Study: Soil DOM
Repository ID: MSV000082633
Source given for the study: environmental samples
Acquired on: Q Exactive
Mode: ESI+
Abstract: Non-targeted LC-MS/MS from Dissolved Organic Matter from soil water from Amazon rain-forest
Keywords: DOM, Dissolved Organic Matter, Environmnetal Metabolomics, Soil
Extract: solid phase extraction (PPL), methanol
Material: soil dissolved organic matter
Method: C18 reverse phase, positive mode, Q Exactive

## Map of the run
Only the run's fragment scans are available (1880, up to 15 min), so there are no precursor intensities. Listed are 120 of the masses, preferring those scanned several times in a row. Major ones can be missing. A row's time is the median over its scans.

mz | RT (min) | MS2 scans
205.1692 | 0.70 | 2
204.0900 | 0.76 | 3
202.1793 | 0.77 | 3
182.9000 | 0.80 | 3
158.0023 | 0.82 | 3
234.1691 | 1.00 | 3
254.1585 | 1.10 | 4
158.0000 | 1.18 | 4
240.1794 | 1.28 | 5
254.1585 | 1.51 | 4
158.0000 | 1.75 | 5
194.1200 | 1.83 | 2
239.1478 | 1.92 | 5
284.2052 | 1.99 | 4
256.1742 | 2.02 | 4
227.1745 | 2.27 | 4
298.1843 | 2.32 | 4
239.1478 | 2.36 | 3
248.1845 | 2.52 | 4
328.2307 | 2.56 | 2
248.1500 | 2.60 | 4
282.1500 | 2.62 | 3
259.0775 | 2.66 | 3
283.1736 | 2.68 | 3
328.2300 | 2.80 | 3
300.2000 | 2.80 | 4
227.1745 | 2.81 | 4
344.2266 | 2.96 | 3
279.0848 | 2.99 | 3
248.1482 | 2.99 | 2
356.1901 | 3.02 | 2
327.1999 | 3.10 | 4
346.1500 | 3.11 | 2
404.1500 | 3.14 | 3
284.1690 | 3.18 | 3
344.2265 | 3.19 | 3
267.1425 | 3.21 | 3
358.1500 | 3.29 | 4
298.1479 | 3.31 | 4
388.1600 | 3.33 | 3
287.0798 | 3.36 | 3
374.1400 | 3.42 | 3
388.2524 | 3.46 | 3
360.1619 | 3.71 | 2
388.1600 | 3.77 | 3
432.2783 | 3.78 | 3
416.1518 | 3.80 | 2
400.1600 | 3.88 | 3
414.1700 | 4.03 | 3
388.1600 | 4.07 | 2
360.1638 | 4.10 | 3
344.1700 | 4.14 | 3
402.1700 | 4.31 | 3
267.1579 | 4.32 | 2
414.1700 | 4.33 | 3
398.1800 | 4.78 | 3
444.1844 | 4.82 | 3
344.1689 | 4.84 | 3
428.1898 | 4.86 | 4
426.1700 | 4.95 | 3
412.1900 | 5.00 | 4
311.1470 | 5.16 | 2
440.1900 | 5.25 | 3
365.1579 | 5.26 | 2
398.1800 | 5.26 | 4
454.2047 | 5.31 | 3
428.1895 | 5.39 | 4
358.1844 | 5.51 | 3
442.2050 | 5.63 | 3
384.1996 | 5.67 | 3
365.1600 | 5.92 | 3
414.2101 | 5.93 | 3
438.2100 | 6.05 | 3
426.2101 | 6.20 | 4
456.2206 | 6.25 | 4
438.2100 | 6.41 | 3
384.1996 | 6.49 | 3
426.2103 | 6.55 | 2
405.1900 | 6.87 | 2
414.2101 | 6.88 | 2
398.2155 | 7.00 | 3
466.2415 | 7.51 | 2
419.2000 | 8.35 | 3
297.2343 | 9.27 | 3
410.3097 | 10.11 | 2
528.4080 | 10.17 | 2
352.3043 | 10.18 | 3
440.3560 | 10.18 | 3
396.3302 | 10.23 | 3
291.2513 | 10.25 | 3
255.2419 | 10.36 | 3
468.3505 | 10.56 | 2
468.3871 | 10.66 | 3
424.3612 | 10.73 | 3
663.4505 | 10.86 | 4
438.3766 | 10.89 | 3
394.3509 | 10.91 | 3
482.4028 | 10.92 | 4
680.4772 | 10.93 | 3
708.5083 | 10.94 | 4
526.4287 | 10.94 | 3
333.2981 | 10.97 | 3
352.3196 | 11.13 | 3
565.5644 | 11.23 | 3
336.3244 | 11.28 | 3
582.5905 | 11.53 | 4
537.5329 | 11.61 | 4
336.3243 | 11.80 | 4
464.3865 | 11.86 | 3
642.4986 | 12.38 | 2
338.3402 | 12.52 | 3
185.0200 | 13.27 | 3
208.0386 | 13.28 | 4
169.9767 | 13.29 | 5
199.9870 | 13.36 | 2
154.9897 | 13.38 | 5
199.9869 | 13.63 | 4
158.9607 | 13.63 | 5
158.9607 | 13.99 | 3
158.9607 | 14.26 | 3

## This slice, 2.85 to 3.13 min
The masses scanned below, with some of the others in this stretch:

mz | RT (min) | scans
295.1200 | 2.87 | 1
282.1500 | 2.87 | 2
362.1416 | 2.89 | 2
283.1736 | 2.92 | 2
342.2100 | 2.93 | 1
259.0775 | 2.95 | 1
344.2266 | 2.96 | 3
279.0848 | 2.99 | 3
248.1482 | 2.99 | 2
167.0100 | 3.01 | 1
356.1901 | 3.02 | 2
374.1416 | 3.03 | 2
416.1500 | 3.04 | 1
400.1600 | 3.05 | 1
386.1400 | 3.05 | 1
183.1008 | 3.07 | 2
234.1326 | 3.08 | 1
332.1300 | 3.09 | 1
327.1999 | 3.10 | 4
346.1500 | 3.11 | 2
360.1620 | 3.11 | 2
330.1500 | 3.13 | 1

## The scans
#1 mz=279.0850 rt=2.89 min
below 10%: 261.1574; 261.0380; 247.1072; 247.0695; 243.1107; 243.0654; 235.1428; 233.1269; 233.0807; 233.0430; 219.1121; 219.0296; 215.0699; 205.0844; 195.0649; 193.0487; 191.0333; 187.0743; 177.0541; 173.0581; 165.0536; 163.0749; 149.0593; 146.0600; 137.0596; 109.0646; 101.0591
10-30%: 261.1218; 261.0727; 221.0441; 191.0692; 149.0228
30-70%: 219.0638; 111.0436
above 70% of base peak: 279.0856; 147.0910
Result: Tentative composition C14H15O6+.

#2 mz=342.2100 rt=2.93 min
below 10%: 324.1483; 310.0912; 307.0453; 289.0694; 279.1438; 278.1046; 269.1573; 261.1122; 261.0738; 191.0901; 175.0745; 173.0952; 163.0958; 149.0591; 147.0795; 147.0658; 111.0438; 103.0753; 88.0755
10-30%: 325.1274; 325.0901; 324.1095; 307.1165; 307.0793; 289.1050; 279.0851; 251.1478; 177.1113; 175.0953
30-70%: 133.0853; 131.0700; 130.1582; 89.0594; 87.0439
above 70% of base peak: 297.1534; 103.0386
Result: The ion is C14H32NO8+.
Peak formulas, by exact mass: 297.1534 = C12H25O8+ (C2H7N lost) | 251.1478 = C11H23O6+ (C3H9NO2 lost) | 177.1113 = C8H17O4+ | 175.0953 = C8H15O4+ | 175.0745 = C11H11O2+ | 173.0952 = C12H13O+ | 163.0958 = C7H15O4+ | 149.0591 = C9H9O2+ | 147.0795 = C10H11O+ | 133.0853 = C6H13O3+ | 131.0700 = C6H11O3+ | 111.0438 = C6H7O2+ | 103.0753 = C5H11O2+ | 103.0386 = C4H7O3+ | 89.0594 = C4H9O2+ | 87.0439 = C4H7O2+

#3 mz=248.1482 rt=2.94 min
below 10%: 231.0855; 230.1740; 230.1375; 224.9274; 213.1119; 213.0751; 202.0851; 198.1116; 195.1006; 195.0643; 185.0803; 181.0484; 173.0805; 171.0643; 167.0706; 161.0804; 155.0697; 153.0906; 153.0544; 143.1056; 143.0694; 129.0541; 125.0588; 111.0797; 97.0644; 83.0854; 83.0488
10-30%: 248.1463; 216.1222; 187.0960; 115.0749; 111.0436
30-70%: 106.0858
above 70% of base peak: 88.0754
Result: C11H22NO5+; most likely C11H21NO5 as [M+H]+. No structure assigned.
Chance of each structure for C11H21NO5 [M+H]+: 7-[bis(2-hydroxyethyl)amino]-7-oxoheptanoic acid, O=C(O)CCCCCC(=O)N(CCO)CCO 8% | O=C(O)CCCCCC(=O)OCCNCCO (in silico) 6% | something else 86%
Peak formulas, by exact mass: 248.1463 = C11H22NO5+ precursor | 230.1375 = C11H20NO4+ (H2O lost) | 216.1222 = C10H18NO4+ (CH4O lost) | 213.1119 = C11H17O4+ (H2O + NH3 lost) | 198.1116 = C10H16NO3+ | 195.1006 = C11H15O3+ (2 H2O + NH3 lost) | 187.0960 = C9H15O4+ (C2H7NO lost) | 185.0803 = C9H13O4+ | 171.0643 = C8H11O4+ | 155.0697 = C8H11O3+ | 153.0544 = C8H9O3+ | 143.1056 = C8H15O2+ | 143.0694 = C7H11O3+ | 129.0541 = C6H9O3+ | 115.0749 = C6H11O2+ | 111.0436 = C6H7O2+ | 106.0858 = C4H12NO2+ | 88.0754 = C4H10NO+ | 83.0488 = C5H7O+

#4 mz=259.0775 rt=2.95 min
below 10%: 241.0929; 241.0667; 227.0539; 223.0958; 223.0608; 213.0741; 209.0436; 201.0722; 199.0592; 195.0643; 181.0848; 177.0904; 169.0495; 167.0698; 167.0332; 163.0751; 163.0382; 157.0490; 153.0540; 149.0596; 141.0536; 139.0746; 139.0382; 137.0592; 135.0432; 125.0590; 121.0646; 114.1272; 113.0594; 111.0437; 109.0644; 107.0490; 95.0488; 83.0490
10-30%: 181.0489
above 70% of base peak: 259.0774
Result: Tentative composition C9H16NaO7+.
Peak formulas, by exact mass: 259.0774 = C9H16NaO7+ precursor | 241.0667 = C9H14NaO6+ (H2O lost) | 201.0722 = C7H14NaO5+ (C2H2O2 lost) | 199.0592 = C9H11O5+ | 181.0489 = C9H9O4+ | 169.0495 = C8H9O4+ | 167.0698 = C9H11O3+ | 167.0332 = C8H7O4+ | 163.0382 = C9H7O3+ | 157.0490 = C7H9O4+ | 153.0540 = C8H9O3+ | 141.0536 = C7H9O3+ | 139.0746 = C8H11O2+ | 139.0382 = C7H7O3+ | 137.0592 = C8H9O2+ | 135.0432 = C8H7O2+ | 125.0590 = C7H9O2+ | 121.0646 = C8H9O+ | 113.0594 = C6H9O2+ | 111.0437 = C6H7O2+ | 109.0644 = C7H9O+ | 107.0490 = C7H7O+ | 95.0488 = C6H7O+ | 83.0490 = C5H7O+

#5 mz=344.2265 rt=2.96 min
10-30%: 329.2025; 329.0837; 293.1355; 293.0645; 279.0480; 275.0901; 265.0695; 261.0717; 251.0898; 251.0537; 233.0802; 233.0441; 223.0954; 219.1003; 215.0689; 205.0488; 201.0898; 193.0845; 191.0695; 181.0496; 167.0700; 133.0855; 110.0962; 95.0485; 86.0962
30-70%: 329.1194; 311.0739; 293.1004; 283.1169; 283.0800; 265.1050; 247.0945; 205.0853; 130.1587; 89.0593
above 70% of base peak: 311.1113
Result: The ion is C14H34NO8+. A better scan would help confirm this. Much of the strong signal is not assigned to this ion.

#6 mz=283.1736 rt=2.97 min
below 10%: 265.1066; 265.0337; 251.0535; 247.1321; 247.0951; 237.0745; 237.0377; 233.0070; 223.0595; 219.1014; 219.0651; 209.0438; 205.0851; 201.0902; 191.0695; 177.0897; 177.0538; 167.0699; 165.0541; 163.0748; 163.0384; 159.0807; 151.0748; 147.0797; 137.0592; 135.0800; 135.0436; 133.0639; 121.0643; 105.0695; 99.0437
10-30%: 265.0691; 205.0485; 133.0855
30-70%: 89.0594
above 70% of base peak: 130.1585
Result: Tentative composition C12H27O7+.

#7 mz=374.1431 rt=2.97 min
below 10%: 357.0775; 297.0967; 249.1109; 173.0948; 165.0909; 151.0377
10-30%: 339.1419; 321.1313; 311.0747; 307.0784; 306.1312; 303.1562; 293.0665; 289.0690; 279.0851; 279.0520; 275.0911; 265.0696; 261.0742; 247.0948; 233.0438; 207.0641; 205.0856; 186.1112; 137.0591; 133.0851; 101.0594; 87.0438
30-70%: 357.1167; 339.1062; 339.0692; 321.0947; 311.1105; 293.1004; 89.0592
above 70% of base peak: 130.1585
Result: Tentative composition C16H24NO9+.
Peak formulas, by exact mass: 357.1167 = C16H21O9+ (NH3 lost) | 339.1062 = C16H19O8+ (H2O + NH3 lost) | 321.0947 = C16H17O7+ (2 H2O + NH3 lost) | 311.1105 = C15H19O7+ (CH5NO2 lost) | 311.0747 = C14H15O8+ | 297.0967 = C14H17O7+ (C2H7NO2 lost) | 293.1004 = C15H17O6+ | 289.0690 = C15H13O6+ | 279.0851 = C14H15O6+ | 275.0911 = C15H15O5+ | 265.0696 = C13H13O6+ | 261.0742 = C14H13O5+ | 249.1109 = C14H17O4+ | 247.0948 = C14H15O4+ | 207.0641 = C11H11O4+ | 205.0856 = C12H13O3+ | 186.1112 = C9H16NO3+ | 173.0948 = C12H13O+ | 165.0909 = C10H13O2+ | 151.0377 = C8H7O3+ | 137.0591 = C8H9O2+ | 133.0851 = C6H13O3+ | 101.0594 = C5H9O2+ | 89.0592 = C4H9O2+ | 87.0438 = C4H7O2+

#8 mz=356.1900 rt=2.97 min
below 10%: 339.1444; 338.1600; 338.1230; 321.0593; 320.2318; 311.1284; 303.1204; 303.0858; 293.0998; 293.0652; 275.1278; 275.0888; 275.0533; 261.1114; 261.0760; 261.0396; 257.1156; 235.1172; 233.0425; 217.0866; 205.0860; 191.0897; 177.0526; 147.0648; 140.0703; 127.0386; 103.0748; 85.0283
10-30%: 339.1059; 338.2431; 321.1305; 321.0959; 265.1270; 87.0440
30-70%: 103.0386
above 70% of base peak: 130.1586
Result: Mass differences fit C3H9NO2 to 265.1270. Small ions: 140.0703 C7H10NO2+, 130.1586 C8H20N+, 103.0748 C5H11O2+, 103.0386 C4H7O3+, 87.0440 C4H7O2+, 85.0283 C4H5O2+. Ranked ion formulas (unconfirmed): C14H30NO9+ 0.43. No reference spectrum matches.

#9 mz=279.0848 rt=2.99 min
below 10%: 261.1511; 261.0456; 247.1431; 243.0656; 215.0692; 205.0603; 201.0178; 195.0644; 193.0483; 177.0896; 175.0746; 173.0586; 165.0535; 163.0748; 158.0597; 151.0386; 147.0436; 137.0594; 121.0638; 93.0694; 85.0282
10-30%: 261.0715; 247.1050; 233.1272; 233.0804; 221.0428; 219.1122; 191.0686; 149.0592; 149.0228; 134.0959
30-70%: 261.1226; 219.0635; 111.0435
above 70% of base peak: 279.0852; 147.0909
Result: Tentative composition C14H15O6+.

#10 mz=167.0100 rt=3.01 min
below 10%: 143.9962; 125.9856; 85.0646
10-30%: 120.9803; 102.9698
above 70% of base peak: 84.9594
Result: Likely calcium adduct ion: CaC3H8N2O2Na+.

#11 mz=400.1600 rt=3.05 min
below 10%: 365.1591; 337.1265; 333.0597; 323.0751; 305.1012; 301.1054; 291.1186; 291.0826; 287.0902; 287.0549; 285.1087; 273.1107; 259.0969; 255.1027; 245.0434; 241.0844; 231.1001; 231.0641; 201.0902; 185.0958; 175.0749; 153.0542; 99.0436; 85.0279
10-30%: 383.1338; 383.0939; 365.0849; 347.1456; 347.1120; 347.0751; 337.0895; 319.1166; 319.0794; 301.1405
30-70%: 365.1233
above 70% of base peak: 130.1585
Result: Mass differences fit NH3 to 383.1338, H2O + NH3 to 365.1233. Small ions: 153.0542 C8H9O3+, 130.1585 C8H20N+, 99.0436 C5H7O2+, 85.0279 C4H5O2+. Formula: undetermined. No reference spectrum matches.

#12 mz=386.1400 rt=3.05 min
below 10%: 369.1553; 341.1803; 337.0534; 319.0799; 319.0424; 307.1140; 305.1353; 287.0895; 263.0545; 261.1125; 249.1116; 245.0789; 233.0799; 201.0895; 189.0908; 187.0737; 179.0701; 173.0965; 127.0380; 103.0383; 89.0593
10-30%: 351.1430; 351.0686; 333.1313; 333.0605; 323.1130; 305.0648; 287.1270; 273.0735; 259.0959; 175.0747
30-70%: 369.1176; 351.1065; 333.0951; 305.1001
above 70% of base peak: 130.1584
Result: Small ions: 130.1584 C8H20N+, 127.0380 C6H7O3+, 103.0383 C4H7O3+, 89.0593 C4H9O2+. Formula: undetermined. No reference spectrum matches.

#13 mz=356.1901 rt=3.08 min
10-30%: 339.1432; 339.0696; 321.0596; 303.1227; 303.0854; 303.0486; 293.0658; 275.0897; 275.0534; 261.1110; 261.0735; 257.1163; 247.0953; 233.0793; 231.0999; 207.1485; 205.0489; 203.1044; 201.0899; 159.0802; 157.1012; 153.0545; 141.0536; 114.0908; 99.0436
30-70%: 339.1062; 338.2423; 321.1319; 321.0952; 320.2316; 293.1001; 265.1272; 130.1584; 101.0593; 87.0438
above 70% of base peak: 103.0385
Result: Mass differences fit C3H9NO2 to 265.1272. Small ions: 153.0545 C8H9O3+, 141.0536 C7H9O3+, 130.1584 C8H20N+, 114.0908 C6H12NO+, 103.0385 C4H7O3+, 101.0593 C5H9O2+, 99.0436 C5H7O2+, 87.0438 C4H7O2+. Formula: undetermined. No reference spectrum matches.

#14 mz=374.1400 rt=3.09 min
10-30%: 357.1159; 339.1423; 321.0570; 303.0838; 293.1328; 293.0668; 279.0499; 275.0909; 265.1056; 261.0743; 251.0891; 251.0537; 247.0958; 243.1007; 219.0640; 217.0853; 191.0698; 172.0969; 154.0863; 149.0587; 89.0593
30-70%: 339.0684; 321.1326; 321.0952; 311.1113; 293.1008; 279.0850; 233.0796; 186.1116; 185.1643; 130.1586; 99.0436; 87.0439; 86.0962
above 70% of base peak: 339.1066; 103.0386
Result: Small ions: 130.1586 C8H20N+, 103.0386 C4H7O3+, 99.0436 C5H7O2+, 89.0593 C4H9O2+, 87.0439 C4H7O2+, 86.0962 C5H12N+. Formula: undetermined. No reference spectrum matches.

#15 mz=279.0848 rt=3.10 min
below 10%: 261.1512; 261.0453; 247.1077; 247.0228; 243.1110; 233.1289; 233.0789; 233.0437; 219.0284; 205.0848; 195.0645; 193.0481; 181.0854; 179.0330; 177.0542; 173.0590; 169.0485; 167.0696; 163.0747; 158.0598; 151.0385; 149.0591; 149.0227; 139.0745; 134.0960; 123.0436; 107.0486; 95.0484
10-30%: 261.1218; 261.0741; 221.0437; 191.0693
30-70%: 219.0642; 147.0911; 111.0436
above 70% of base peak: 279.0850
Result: Tentative composition C14H15O6+.
Peak formulas, by exact mass: 279.0850 = C14H15O6+ precursor | 261.0741 = C14H13O5+ (H2O lost) | 233.0789 = C13H13O4+ (CH2O2 lost) | 221.0437 = C11H9O5+ (C3H6O lost) | 219.0642 = C12H11O4+ (C2H4O2 lost) | 219.0284 = C11H7O5+ (C3H8O lost) | 205.0848 = C12H13O3+ (C2H2O3 lost) | 195.0645 = C10H11O4+ (C4H4O2 lost) | 193.0481 = C10H9O4+ (C4H6O2 lost) | 191.0693 = C11H11O3+ (C3H4O3 lost) | 181.0854 = C10H13O3+ (C4H2O3 lost) | 177.0542 = C10H9O3+ | 173.0590 = C11H9O2+ | 169.0485 = C8H9O4+ | 163.0747 = C10H11O2+ | 151.0385 = C8H7O3+ | 149.0591 = C9H9O2+ | 149.0227 = C8H5O3+ | 139.0745 = C8H11O2+ | 111.0436 = C6H7O2+

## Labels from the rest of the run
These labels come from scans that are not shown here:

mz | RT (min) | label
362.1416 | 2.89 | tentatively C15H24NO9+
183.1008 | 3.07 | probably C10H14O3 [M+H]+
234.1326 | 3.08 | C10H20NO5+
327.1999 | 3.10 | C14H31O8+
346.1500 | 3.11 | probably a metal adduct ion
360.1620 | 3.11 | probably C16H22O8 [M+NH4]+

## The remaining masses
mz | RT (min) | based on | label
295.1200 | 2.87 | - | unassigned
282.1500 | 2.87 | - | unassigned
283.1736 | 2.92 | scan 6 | tentatively C12H27O7+
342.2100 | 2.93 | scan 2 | C14H32NO8+
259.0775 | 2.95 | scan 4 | tentatively C9H16NaO7+
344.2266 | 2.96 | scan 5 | probably C14H34NO8+ (the spectrum may be mixed), in a PEG-type series, so probably a contaminant
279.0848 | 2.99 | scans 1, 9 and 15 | tentatively C14H15O6+
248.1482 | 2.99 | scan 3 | probably C11H21NO5 [M+H]+
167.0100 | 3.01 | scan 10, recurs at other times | probably a calcium adduct ion (perhaps background, or a peak's tail)
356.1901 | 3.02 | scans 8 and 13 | unassigned
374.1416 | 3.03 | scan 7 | tentatively C16H24NO9+
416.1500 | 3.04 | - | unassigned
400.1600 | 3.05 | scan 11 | unassigned
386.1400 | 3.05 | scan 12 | unassigned
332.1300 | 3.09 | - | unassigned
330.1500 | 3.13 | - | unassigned